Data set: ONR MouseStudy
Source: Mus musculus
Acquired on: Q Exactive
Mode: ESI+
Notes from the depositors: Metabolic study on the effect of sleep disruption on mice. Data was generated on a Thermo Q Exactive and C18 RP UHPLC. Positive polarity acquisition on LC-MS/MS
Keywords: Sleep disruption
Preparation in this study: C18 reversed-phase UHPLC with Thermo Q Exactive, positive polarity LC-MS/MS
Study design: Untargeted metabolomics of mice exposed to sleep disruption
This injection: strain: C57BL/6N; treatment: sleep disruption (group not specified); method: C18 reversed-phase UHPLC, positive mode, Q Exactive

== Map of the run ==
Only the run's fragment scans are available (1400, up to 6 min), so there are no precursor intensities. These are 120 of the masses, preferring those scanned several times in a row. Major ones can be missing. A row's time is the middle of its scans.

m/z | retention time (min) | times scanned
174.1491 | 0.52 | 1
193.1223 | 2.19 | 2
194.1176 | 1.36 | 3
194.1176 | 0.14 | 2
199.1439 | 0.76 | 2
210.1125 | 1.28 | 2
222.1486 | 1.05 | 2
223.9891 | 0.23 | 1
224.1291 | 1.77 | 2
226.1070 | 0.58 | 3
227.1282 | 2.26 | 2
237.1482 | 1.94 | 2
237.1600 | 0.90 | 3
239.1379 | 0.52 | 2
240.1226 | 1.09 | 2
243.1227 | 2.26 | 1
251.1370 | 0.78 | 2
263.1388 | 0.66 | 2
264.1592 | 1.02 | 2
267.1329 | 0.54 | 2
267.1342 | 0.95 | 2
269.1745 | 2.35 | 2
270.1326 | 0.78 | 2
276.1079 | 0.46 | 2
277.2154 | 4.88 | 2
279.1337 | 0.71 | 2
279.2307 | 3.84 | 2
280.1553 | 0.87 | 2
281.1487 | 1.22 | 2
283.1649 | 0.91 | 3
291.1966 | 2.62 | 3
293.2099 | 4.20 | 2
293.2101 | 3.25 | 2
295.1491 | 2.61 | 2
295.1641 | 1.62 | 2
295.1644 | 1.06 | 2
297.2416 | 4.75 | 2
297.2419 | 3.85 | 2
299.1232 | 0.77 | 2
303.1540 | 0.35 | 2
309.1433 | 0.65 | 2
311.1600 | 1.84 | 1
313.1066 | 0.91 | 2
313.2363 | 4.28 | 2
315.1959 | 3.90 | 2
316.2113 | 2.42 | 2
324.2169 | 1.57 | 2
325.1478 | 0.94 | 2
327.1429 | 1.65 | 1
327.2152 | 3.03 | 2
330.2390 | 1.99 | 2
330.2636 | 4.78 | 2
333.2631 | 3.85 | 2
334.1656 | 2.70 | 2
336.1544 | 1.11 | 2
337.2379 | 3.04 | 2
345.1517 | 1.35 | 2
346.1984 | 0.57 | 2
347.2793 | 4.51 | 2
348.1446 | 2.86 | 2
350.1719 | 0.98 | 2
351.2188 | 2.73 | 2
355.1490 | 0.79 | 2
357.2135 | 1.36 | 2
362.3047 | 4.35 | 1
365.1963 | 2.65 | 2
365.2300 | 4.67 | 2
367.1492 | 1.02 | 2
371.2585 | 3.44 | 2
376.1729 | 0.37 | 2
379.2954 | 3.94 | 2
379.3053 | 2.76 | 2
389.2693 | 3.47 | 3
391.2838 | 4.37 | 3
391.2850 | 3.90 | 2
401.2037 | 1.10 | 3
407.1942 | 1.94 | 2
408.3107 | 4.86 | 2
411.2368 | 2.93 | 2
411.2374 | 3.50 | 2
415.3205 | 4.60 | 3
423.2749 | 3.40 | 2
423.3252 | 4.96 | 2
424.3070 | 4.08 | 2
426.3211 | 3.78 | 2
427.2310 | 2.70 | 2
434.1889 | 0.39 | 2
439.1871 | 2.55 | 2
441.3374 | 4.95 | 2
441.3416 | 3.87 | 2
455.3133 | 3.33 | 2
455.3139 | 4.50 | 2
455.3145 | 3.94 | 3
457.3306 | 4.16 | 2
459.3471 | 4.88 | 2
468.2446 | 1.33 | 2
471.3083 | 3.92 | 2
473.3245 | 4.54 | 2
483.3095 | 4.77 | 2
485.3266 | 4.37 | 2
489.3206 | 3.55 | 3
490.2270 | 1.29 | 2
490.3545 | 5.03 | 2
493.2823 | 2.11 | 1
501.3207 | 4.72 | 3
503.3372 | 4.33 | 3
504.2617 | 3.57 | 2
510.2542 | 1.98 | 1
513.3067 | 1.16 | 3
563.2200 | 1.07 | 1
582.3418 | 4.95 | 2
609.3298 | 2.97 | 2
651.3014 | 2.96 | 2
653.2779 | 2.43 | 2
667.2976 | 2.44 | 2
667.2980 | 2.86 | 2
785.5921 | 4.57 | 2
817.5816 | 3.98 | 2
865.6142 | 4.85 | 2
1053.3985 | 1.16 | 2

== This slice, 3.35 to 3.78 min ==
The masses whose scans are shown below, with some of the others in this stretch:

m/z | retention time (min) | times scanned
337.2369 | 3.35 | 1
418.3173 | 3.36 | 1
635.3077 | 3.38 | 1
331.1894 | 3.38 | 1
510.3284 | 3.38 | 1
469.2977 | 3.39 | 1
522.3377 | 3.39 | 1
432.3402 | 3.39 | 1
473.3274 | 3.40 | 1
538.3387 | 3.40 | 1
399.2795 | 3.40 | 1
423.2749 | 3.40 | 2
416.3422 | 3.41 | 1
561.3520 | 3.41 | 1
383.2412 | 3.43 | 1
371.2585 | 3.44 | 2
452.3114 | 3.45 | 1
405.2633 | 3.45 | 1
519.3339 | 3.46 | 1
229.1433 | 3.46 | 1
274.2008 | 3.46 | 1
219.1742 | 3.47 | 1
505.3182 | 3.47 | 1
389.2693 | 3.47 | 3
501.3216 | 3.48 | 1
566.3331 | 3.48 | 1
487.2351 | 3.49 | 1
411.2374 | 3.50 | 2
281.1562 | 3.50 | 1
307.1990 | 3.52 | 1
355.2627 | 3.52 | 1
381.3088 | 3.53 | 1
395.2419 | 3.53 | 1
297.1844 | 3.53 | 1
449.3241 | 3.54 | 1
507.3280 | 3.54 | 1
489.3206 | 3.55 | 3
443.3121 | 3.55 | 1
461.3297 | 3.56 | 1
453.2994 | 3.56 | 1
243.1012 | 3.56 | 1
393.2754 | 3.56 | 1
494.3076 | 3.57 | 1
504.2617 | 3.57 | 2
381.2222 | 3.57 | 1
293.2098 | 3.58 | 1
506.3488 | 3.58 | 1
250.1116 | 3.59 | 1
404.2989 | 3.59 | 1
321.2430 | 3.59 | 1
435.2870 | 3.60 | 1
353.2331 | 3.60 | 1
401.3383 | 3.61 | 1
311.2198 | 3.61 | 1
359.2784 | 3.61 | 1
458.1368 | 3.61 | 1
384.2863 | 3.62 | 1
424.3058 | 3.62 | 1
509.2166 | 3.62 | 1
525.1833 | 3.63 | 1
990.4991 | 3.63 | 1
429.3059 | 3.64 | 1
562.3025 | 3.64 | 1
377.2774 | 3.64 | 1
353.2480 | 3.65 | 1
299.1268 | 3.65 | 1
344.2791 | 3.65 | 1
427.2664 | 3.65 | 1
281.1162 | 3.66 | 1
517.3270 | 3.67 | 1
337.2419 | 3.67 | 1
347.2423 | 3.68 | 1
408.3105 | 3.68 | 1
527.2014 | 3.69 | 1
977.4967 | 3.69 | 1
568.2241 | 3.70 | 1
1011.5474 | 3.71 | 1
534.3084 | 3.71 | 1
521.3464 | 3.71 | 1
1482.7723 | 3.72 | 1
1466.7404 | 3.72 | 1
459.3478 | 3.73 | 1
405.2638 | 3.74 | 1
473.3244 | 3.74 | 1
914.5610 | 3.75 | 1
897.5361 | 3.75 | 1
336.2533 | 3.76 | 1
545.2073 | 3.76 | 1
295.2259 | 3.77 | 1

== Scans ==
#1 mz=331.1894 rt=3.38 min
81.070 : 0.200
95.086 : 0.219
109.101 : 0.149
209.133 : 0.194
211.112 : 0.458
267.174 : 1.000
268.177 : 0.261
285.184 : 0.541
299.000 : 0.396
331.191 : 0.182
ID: Ion C20H27O4+, likely [M+H]+ of C20H26O4; structure open.
Assigned peaks:
m/z 81.070 C6H9+
m/z 95.086 C7H11+
m/z 109.101 C8H13+
m/z 209.133 C16H17+
m/z 211.112 C15H15O+
m/z 267.174 C19H23O+ (loss of CH2O2 + H2O)
m/z 285.184 C19H25O2+ (loss of CH2O2)
m/z 331.191 C20H27O4+ (precursor)
Possible structures for C20H26O4 [M+H]+ (probability):
15-Hydroxy-7-oxodehydroabietic acid, CC(C)(O)c1ccc2c(c1)C(=O)CC1C(C)(C(=O)O)CCCC21C 15%
CC(C)c1ccc2c(c1)C(=O)CC1C(C)(C(=O)O)CCC(O)C21C 5%
not listed 80%

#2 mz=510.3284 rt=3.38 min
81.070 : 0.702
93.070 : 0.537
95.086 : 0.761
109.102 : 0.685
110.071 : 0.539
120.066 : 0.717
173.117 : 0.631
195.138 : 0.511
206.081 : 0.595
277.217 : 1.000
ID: Ion formula C24H48NO10+; adduct and structure open. A better scan would help confirm this.
Assigned peaks:
m/z 81.070 C6H9+
m/z 93.070 C7H9+
m/z 95.086 C7H11+
m/z 109.102 C8H13+
m/z 173.117 C9H17O3+
m/z 195.138 C12H19O2+
m/z 206.081 C11H12NO3+
m/z 277.217 C18H29O2+

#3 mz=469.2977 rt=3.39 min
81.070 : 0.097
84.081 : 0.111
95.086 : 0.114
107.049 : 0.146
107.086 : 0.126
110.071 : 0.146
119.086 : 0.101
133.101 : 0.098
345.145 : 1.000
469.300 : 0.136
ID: Small ions: 119.086 C9H11+, 107.086 C8H11+, 95.086 C7H11+, 84.081 C5H10N+, 81.070 C6H9+.

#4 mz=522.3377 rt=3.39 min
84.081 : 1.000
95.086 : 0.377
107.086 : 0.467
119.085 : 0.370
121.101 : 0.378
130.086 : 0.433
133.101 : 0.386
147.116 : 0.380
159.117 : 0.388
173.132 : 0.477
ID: Small ions: 173.132 C13H17+, 159.117 C12H15+, 147.116 C11H15+, 119.085 C9H11+, 107.086 C8H11+, 95.086 C7H11+, 84.081 C5H10N+.

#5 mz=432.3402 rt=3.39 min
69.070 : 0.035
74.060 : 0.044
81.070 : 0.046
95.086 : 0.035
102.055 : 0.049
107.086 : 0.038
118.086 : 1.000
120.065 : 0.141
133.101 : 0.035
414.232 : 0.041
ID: Small ions: 120.065 C4H10NO3+, 118.086 C5H12NO2+.

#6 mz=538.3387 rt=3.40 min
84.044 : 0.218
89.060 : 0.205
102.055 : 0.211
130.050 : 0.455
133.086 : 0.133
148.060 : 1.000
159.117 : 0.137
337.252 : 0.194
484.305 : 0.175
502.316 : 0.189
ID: Ion C29H48NO8+, likely [M+H]+ of C29H47NO8; structure open. Likely class: Steroids and steroid derivatives.
Assigned peaks:
m/z 84.044 C4H6NO+
m/z 102.055 C4H8NO2+
m/z 130.050 C5H8NO3+
m/z 148.060 C5H10NO4+
m/z 159.117 C12H15+
m/z 484.305 C29H42NO5+ (loss of 3 H2O)
m/z 502.316 C29H44NO6+ (loss of 2 H2O)

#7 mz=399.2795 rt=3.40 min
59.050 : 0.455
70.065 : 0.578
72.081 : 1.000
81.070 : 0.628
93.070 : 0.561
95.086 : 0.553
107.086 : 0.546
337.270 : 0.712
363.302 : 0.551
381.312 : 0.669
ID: Mass differences fit HCl to 363.302. Small ions: 107.086 C8H11+, 95.086 C7H11+, 93.070 C7H9+, 81.070 C6H9+, 72.081 C4H10N+, 70.065 C4H8N+, 59.050 C3H7O+.

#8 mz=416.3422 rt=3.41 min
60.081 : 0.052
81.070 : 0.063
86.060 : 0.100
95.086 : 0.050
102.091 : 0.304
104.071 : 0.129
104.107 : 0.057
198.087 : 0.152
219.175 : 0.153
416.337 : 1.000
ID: Small ions: 104.107 C5H14NO+, 104.071 C4H10NO2+, 95.086 C7H11+, 86.060 C4H8NO+, 81.070 C6H9+, 60.081 C3H10N+.

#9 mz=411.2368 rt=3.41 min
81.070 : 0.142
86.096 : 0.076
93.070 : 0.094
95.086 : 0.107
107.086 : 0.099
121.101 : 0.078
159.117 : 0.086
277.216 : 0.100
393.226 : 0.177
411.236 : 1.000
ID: Mass differences fit H2O to 393.226. Small ions: 159.117 C12H15+, 107.086 C8H11+, 95.086 C7H11+, 93.070 C7H9+, 86.096 C5H12N+, 81.070 C6H9+. Candidate ion formulas, none certain: C23H31N4O3+, score 0.13.

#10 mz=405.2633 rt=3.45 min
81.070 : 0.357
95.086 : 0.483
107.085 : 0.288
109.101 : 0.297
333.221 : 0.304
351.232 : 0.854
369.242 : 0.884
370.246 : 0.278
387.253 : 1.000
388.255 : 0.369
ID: Ion formula C24H37O5+; adduct and structure open. Likely class: Steroids and steroid derivatives.
Assigned peaks:
m/z 81.070 C6H9+
m/z 95.086 C7H11+
m/z 107.085 C8H11+
m/z 109.101 C8H13+
m/z 333.221 C24H29O+
m/z 351.232 C24H31O2+ (loss of 3 H2O)
m/z 369.242 C24H33O3+ (loss of 2 H2O)
m/z 387.253 C24H35O4+ (loss of H2O)

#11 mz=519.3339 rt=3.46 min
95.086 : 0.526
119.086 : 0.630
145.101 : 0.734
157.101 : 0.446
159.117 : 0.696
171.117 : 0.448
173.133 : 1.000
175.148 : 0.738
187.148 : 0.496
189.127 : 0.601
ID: Ion C30H47O7+, likely [M+H]+ of C30H46O7; structure open.
Assigned peaks:
m/z 95.086 C7H11+
m/z 119.086 C9H11+
m/z 145.101 C11H13+
m/z 157.101 C12H13+
m/z 159.117 C12H15+
m/z 171.117 C13H15+
m/z 173.133 C13H17+
m/z 175.148 C13H19+
m/z 187.148 C14H19+
m/z 189.127 C13H17O+

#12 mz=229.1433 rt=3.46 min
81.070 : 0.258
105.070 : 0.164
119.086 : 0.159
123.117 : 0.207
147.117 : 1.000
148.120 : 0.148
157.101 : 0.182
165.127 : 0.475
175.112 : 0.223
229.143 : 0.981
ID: Tentative: FA 12:2;O2 (C12H20O4, [M+H]+).
Assigned peaks:
m/z 81.070 C6H9+
m/z 105.070 C8H9+
m/z 119.086 C9H11+
m/z 123.117 C9H15+
m/z 147.117 C11H15+
m/z 157.101 C12H13+
m/z 165.127 C11H17O+ (loss of CH2O2 + H2O)
m/z 175.112 C12H15O+ (loss of 3 H2O)
m/z 229.143 C12H21O4+ (precursor)

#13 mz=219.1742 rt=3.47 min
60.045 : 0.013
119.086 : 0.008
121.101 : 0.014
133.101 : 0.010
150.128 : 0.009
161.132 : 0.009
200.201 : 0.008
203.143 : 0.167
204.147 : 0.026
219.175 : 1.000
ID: Ion C15H23O+, likely [M+H]+ of C15H22O; structure open.
Assigned peaks:
m/z 119.086 C9H11+
m/z 161.132 C12H17+ (loss of C3H6O)
m/z 203.143 C14H19O+ (loss of CH4)
m/z 219.175 C15H23O+ (precursor)
Possible structures for C15H22O [M+H]+ (probability):
3,5-Di-tert-butylbenzaldehyde, CC(C)(C)c1cc(C=O)cc(C(C)(C)C)c1 27%
not listed 73%

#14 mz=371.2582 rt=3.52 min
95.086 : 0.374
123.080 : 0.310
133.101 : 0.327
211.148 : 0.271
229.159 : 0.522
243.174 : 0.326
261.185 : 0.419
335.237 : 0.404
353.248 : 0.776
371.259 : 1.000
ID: Ion formula C24H35O3+; adduct and structure open. Likely class: Steroids and steroid derivatives.
Assigned peaks:
m/z 95.086 C7H11+
m/z 123.080 C8H11O+
m/z 211.148 C16H19+
m/z 229.159 C16H21O+
m/z 243.174 C17H23O+
m/z 261.185 C17H25O2+
m/z 335.237 C24H31O+ (loss of 2 H2O)
m/z 353.248 C24H33O2+ (loss of H2O)
m/z 371.259 C24H35O3+ (precursor)

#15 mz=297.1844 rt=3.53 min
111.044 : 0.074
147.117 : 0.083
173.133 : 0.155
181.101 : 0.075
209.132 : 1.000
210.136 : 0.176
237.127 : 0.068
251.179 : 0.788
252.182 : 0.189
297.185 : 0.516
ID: Ion formula C20H25O2+; adduct and structure open.
Assigned peaks:
m/z 111.044 C6H7O2+
m/z 147.117 C11H15+
m/z 173.133 C13H17+
m/z 181.101 C14H13+
m/z 209.132 C16H17+ (loss of C4H8O2)
m/z 237.127 C17H17O+ (loss of C3H8O)
m/z 251.179 C19H23+ (loss of CH2O2)
m/z 297.185 C20H25O2+ (precursor)

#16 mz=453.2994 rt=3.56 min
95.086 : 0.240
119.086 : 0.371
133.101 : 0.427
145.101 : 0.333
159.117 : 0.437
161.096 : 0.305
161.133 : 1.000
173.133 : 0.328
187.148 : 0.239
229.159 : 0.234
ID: Ion formula C29H41O4+; adduct and structure open.
Assigned peaks:
m/z 95.086 C7H11+
m/z 119.086 C9H11+
m/z 145.101 C11H13+
m/z 159.117 C12H15+
m/z 161.096 C11H13O+
m/z 161.133 C12H17+
m/z 173.133 C13H17+
m/z 187.148 C14H19+
m/z 229.159 C16H21O+

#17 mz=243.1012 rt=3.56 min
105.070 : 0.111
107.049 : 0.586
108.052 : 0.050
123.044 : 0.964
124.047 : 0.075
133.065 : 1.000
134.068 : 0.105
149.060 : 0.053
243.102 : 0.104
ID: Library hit: Equol; C15H14O3; [M+H]+; Oc1ccc(C2COc3cc(O)ccc3C2)cc1.
Assigned peaks:
m/z 105.070 C8H9+
m/z 107.049 C7H7O+ hydroxybenzyl
m/z 123.044 C7H7O2+
m/z 133.065 C9H9O+
m/z 149.060 C9H9O2+ (piece *C1COc2cc(O)ccc2C1)
m/z 243.102 C15H15O3+ (precursor)

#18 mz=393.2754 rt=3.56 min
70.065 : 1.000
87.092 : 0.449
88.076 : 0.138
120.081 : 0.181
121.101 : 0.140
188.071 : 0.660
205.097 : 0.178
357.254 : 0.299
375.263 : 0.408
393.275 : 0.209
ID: Best ion formula, uncertain: C22H37N2O4+.
Assigned peaks:
m/z 70.065 C4H8N+
m/z 87.092 C4H11N2+
m/z 88.076 C4H10NO+
m/z 120.081 C8H10N+
m/z 188.071 C11H10NO2+
m/z 205.097 C11H13N2O2+
m/z 357.254 C22H33N2O2+ (loss of 2 H2O)
m/z 375.263 C22H35N2O3+ (loss of H2O)
m/z 393.275 C22H37N2O4+ (precursor)

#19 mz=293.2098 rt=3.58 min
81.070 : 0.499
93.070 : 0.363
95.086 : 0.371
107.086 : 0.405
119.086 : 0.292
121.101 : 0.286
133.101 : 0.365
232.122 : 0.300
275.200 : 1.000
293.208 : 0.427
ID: Ion formula C18H29O3+; adduct and structure open. Likely class: Fatty Acyls.
Assigned peaks:
m/z 81.070 C6H9+
m/z 93.070 C7H9+
m/z 95.086 C7H11+
m/z 107.086 C8H11+
m/z 119.086 C9H11+
m/z 275.200 C18H27O2+ (loss of H2O)
m/z 293.208 C18H29O3+ (precursor)

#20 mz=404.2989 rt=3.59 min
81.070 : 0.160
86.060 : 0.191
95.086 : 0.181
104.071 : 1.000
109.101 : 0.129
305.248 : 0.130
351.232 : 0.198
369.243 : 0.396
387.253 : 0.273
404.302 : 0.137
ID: Tentatively the lipid CAR 14:0;O2 (C21H41NO6, [M+H]+). A better scan would help confirm this.
Assigned peaks:
m/z 81.070 C6H9+
m/z 86.060 C4H8NO+
m/z 95.086 C7H11+
m/z 104.071 C4H10NO2+
m/z 109.101 C8H13+
m/z 305.248 C20H33O2+
m/z 404.302 C21H42NO6+ (precursor)

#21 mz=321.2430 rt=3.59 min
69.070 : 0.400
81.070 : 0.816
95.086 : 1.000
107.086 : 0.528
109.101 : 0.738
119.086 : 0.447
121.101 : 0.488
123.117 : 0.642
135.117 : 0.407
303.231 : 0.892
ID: Small ions: 135.117 C10H15+, 123.117 C9H15+, 119.086 C9H11+, 109.101 C8H13+, 107.086 C8H11+, 95.086 C7H11+, 81.070 C6H9+, 69.070 C5H9+.

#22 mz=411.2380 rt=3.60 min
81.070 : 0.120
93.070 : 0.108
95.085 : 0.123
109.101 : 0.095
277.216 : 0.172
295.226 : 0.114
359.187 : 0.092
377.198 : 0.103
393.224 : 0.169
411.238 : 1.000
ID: Small ions: 109.101 C8H13+, 95.085 C7H11+, 93.070 C7H9+, 81.070 C6H9+.

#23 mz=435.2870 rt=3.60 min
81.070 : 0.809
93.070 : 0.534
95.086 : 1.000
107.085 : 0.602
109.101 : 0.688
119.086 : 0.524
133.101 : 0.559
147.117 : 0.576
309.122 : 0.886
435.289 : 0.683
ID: Small ions: 147.117 C11H15+, 119.086 C9H11+, 109.101 C8H13+, 107.085 C8H11+, 95.086 C7H11+, 93.070 C7H9+, 81.070 C6H9+.

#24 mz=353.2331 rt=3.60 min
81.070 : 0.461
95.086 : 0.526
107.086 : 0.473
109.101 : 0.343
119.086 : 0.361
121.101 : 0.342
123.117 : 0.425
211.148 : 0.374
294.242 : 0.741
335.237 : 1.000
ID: Small ions: 123.117 C9H15+, 119.086 C9H11+, 109.101 C8H13+, 107.086 C8H11+, 95.086 C7H11+, 81.070 C6H9+.

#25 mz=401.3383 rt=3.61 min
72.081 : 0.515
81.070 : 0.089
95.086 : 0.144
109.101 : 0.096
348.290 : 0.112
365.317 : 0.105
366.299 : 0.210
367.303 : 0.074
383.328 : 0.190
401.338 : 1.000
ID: Ion C22H45N2O4+, likely [M+H]+ of C22H44N2O4; structure open.
Assigned peaks:
m/z 72.081 C4H10N+
m/z 81.070 C6H9+
m/z 95.086 C7H11+
m/z 109.101 C8H13+
m/z 348.290 C22H38NO2+ (loss of 2 H2O + NH3)
m/z 365.317 C22H41N2O2+ (loss of 2 H2O)
m/z 366.299 C22H40NO3+ (loss of H2O + NH3)
m/z 383.328 C22H43N2O3+ (loss of H2O)
m/z 401.338 C22H45N2O4+ (precursor)

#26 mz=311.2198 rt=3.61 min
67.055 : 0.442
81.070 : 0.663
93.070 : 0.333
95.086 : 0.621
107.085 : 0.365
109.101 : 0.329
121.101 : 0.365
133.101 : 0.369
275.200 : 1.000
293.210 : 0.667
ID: C18H32O5, seen as [M+H-H2O]+: FA 18:2;O3. Compound class: fatty acid.
Assigned peaks:
m/z 67.055 C5H7+
m/z 81.070 C6H9+
m/z 93.070 C7H9+
m/z 95.086 C7H11+
m/z 107.085 C8H11+
m/z 109.101 C8H13+
m/z 275.200 C18H27O2+ (loss of 2 H2O)
m/z 293.210 C18H29O3+ (loss of H2O)

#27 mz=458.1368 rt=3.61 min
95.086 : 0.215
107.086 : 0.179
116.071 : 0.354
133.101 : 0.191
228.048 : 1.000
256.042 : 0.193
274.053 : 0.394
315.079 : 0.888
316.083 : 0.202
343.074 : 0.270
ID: Small ions: 116.071 C5H10NO2+, 107.086 C8H11+, 95.086 C7H11+. Candidate ion formulas, none certain: C22H24N3O6S+, score 0.14.

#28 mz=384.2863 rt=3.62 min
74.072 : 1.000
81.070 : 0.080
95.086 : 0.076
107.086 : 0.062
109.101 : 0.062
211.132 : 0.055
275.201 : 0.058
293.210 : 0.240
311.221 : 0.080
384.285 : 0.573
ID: Best ion formula, uncertain: C20H38N3O4+.
Assigned peaks:
m/z 81.070 C6H9+
m/z 95.086 C7H11+
m/z 107.086 C8H11+
m/z 109.101 C8H13+
m/z 211.132 C12H19O3+
m/z 275.201 C18H27O2+
m/z 293.210 C18H29O3+ (loss of C2H9N3O)
m/z 311.221 C18H31O4+ (loss of C2H7N3)
m/z 384.285 C20H38N3O4+ (precursor)

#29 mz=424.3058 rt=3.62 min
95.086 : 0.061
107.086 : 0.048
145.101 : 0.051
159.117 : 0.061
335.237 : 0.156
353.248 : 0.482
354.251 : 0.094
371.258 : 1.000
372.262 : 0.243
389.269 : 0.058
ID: Formula C24H38O5, ion [M+NH4]+. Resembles 3-Dehydrocholic acid (CC(CCC(=O)O)C1CCC2C3C(O)CC4CC(=O)CCC4(C)C3CC(O)C12C) but not peak for peak; possibly an isomer. (Lipids and lipid-like molecules / Steroids and steroid derivatives).
Assigned peaks:
m/z 95.086 C7H11+
m/z 107.086 C8H11+
m/z 145.101 C11H13+
m/z 159.117 C12H15+
m/z 335.237 C24H31O+
m/z 353.248 C24H33O2+
m/z 371.258 C24H35O3+ (loss of 2 H2O + NH3)

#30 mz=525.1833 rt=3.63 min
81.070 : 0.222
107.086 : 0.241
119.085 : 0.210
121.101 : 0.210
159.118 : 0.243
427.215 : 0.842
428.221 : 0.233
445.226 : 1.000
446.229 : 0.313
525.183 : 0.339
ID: Mass differences fit SO3 to 445.226. Small ions: 159.118 C12H15+, 119.085 C9H11+, 107.086 C8H11+, 81.070 C6H9+.

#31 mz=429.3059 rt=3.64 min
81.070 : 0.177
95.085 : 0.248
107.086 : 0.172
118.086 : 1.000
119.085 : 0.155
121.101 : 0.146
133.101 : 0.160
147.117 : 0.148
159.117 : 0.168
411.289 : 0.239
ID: Best ion formula, uncertain: C21H41N4O5+. This spectrum alone may not be enough to confirm it.
Assigned peaks:
m/z 81.070 C6H9+
m/z 95.085 C7H11+
m/z 107.086 C8H11+
m/z 118.086 C5H12NO2+
m/z 119.085 C9H11+
m/z 147.117 C11H15+
m/z 159.117 C12H15+

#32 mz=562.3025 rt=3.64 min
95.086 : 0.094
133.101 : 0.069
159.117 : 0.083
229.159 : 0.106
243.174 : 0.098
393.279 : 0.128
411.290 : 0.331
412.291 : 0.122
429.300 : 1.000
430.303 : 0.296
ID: Ion C27H48NO9S+, likely [M+NH4]+ of C27H44O9S; structure open.

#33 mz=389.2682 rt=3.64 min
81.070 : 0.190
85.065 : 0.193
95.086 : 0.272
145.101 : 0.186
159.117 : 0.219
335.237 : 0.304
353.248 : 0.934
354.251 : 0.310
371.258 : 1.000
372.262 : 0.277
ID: Ion C24H37O4+, likely [M+H-2H2O]+ of C24H40O6; structure open. Likely class: Steroids and steroid derivatives.
Assigned peaks:
m/z 81.070 C6H9+
m/z 85.065 C5H9O+
m/z 95.086 C7H11+
m/z 145.101 C11H13+
m/z 159.117 C12H15+
m/z 335.237 C24H31O+ (loss of 3 H2O)
m/z 353.248 C24H33O2+ (loss of 2 H2O)
m/z 371.258 C24H35O3+ (loss of H2O)
Possible structures (probability):
3beta,7alpha,12alpha-Trihydroxychol-5-en-24-oic Acid, CC(CCC(=O)O)C1CCC2C3C(O)C=C4CC(O)CCC4(C)C3CC(O)C12C as [M+H-H2O]+ 11%
CC(CCC(=O)O)C1CCC2C3C(O)C(O)C4CC(O)CCC4(C)C3CC(O)C12C as [M+H-2H2O]+ 5%
CC(CCC(=O)O)C1CCC2C3C(=O)C(O)C4CC(O)CCC4(C)C3CCC12C as [M+H-H2O]+ 4%
not listed 80%

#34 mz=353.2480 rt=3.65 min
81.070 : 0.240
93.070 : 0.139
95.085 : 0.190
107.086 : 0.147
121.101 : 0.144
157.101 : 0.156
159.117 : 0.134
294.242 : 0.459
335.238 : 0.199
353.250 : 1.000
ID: Best ion formula, uncertain: C24H33O2+. A better scan would help confirm this.
Assigned peaks:
m/z 81.070 C6H9+
m/z 93.070 C7H9+
m/z 95.085 C7H11+
m/z 107.086 C8H11+
m/z 157.101 C12H13+
m/z 159.117 C12H15+
m/z 335.238 C24H31O+ (loss of H2O)
m/z 353.250 C24H33O2+ (precursor)

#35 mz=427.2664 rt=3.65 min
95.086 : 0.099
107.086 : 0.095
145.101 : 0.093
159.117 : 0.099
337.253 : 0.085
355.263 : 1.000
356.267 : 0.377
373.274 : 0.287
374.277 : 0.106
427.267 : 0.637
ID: Ion formula C21H40NaO7+; adduct and structure open. This ion alone may not settle the call.

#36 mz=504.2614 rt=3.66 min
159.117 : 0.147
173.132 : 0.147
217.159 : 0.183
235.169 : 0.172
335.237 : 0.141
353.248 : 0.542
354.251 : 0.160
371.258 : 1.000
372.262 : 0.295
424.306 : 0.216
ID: Ion formula C24H42NO8S+; adduct and structure open.

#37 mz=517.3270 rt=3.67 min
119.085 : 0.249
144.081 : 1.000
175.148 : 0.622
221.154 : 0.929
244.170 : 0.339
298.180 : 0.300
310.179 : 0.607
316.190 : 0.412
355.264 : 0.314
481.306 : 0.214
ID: Best ion formula, uncertain: C26H49N2O6S+. A better scan would help confirm this.
Assigned peaks:
m/z 119.085 C9H11+
m/z 144.081 C10H10N+
m/z 175.148 C13H19+
m/z 221.154 C14H21O2+
m/z 244.170 C16H22NO+
m/z 298.180 C16H26O5+•
m/z 355.264 C24H35O2+

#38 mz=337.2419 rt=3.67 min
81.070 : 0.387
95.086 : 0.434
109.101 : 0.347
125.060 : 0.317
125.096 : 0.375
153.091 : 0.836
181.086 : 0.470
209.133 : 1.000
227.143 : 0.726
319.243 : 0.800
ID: Small ions: 109.101 C8H13+, 95.086 C7H11+, 81.070 C6H9+.

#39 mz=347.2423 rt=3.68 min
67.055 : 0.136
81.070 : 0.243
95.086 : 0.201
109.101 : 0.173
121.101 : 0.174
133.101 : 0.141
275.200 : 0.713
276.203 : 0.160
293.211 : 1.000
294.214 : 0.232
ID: Ion C18H35O6+, likely [M+H]+ of C18H34O6; structure open. Likely class: Fatty Acyls.
Assigned peaks:
m/z 67.055 C5H7+
m/z 81.070 C6H9+
m/z 95.086 C7H11+
m/z 109.101 C8H13+
m/z 275.200 C18H27O2+
m/z 293.211 C18H29O3+ (loss of 3 H2O)

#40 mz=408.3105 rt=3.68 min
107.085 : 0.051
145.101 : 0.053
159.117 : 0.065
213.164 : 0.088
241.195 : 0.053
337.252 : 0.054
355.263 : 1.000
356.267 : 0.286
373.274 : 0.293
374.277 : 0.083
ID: [M+NH4]+ of C24H38O4; a weak lead is 7alpha-hydroxy-3-oxo-5beta-cholan-24-oate, CC(CCC(=O)O)C1CCC2C3C(O)CC4CC(=O)CCC4(C)C3CCC12C or something close to it. Likely class: Steroids and steroid derivatives.
Assigned peaks:
m/z 107.085 C8H11+
m/z 145.101 C11H13+
m/z 159.117 C12H15+
m/z 213.164 C16H21+
m/z 337.252 C24H33O+
m/z 355.263 C24H35O2+ (loss of 2 H2O + NH3)
m/z 373.274 C24H37O3+ (loss of H2O + NH3)

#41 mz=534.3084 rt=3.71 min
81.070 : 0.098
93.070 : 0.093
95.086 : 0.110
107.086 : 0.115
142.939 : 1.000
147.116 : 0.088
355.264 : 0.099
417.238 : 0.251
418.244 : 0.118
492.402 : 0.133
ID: Small ions: 147.116 C11H15+, 107.086 C8H11+, 95.086 C7H11+, 93.070 C7H9+, 81.070 C6H9+.

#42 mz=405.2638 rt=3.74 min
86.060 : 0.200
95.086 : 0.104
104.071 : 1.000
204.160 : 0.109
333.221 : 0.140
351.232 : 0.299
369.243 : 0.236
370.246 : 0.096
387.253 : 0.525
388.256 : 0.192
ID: Ion C24H37O5+, likely [M+H]+ of C24H36O5; structure open. Some main peaks are unassigned, so the spectrum may be mixed.

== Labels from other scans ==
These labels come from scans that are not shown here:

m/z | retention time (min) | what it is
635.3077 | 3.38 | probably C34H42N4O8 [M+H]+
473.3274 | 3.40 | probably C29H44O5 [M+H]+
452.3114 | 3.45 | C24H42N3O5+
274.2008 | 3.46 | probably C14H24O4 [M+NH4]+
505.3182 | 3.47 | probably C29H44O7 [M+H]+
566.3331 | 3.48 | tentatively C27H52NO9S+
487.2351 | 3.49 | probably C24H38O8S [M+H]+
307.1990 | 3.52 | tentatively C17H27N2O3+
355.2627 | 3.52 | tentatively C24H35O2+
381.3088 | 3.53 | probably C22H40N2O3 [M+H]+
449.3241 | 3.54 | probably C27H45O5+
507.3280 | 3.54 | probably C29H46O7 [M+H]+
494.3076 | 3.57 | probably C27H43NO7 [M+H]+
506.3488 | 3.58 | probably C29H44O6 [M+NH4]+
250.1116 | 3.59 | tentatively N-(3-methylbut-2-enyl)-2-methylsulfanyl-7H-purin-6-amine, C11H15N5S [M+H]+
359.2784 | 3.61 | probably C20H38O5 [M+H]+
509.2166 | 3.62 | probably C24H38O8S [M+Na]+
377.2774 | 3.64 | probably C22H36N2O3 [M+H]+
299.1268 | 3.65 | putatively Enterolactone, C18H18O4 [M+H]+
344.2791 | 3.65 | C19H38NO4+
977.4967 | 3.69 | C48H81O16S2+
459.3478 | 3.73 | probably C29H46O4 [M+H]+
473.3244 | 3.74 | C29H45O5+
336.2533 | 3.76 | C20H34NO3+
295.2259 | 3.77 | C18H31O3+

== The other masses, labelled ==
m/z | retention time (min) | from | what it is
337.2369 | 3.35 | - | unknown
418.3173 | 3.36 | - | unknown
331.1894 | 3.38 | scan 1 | probably C20H26O4 [M+H]+
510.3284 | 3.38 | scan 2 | probably C24H48NO10+
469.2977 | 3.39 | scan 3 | unknown
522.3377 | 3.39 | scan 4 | unknown
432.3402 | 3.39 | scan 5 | unknown
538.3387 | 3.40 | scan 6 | probably C29H47NO8 [M+H]+
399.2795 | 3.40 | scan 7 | unknown
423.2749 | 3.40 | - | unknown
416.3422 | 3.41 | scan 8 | unknown
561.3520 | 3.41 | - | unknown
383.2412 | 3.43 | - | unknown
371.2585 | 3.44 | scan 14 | C24H35O3+
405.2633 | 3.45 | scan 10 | C24H37O5+
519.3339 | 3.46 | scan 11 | probably C30H46O7 [M+H]+
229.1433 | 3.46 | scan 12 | tentatively FA 12:2;O2 or an isomer, C12H20O4 [M+H]+
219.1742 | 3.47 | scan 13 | probably C15H22O [M+H]+
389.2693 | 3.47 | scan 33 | probably C24H40O6 [M+H-2H2O]+
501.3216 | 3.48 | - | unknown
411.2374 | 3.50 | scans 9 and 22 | unknown
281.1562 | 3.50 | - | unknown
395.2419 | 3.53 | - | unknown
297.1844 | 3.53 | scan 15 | C20H25O2+
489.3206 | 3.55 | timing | probably [M+H]+ of the molecule that gives 506.3488 (C29H44O6)
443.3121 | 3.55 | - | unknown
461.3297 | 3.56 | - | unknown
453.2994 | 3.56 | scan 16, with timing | probably [M+H-2H2O]+ of the molecule that gives 506.3488 (C29H44O6)
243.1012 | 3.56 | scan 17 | putatively Equol, C15H14O3 [M+H]+
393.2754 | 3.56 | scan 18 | tentatively C22H37N2O4+
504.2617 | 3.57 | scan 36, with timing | probably [M+NH4]+ of the molecule that gives 487.2351 (C24H38O8S)
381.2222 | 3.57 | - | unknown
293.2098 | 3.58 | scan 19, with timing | probably [M+H-2H2O]+ of the molecule that gives 311.2198 (putatively FA 18:2;O3)
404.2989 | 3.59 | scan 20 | tentatively CAR 14:0;O2, C21H41NO6 [M+H]+
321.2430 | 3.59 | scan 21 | unknown
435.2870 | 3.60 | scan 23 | unknown
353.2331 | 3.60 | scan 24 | unknown
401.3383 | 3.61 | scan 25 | probably C22H44N2O4 [M+H]+
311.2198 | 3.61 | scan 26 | putatively FA 18:2;O3, C18H32O5 [M+H-H2O]+
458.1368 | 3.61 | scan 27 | unknown
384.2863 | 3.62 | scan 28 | tentatively C20H38N3O4+
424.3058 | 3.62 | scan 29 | tentatively 3-Dehydrocholic acid or an isomer, C24H38O5 [M+NH4]+
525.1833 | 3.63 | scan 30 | unknown
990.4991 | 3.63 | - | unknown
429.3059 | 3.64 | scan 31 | tentatively C21H41N4O5+
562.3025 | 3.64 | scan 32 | probably C27H44O9S [M+NH4]+
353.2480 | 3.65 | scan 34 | tentatively C24H33O2+
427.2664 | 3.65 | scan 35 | probably C21H40NaO7+
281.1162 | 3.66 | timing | probably [M+H-H2O]+ of the molecule that gives 299.1268 (putatively Enterolactone)
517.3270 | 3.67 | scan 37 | tentatively C26H49N2O6S+
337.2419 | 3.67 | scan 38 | unknown
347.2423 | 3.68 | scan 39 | probably C18H34O6 [M+H]+
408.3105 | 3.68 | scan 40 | tentatively 7alpha-hydroxy-3-oxo-5beta-cholan-24-oate or an isomer, C24H38O4 [M+NH4]+
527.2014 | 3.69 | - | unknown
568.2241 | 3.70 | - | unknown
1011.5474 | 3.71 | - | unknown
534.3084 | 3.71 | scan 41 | unknown
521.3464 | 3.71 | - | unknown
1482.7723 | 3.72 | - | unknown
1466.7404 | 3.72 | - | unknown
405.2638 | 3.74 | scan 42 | probably C24H36O5 [M+H]+ (the spectrum may be mixed)
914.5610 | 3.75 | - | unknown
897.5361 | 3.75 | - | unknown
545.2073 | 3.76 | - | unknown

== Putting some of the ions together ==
- At 3.49 min, 2 masses probably come from one molecule, C24H38O8S: 487.2351 [M+H]+ and 504.2617 [M+NH4]+.
- At 3.58 min, 3 masses probably come from one molecule, C29H44O6: 506.3488 [M+NH4]+, 489.3206 [M+H]+ and 453.2994 [M+H-2H2O]+.
- At 3.61 min, 2 masses probably come from one molecule, putatively FA 18:2;O3 (C18H32O5): 311.2198 [M+H-H2O]+ and 293.2098 [M+H-2H2O]+.
- At 3.65 min, 2 masses probably come from one molecule, putatively Enterolactone (C18H18O4): 299.1268 [M+H]+ and 281.1162 [M+H-H2O]+.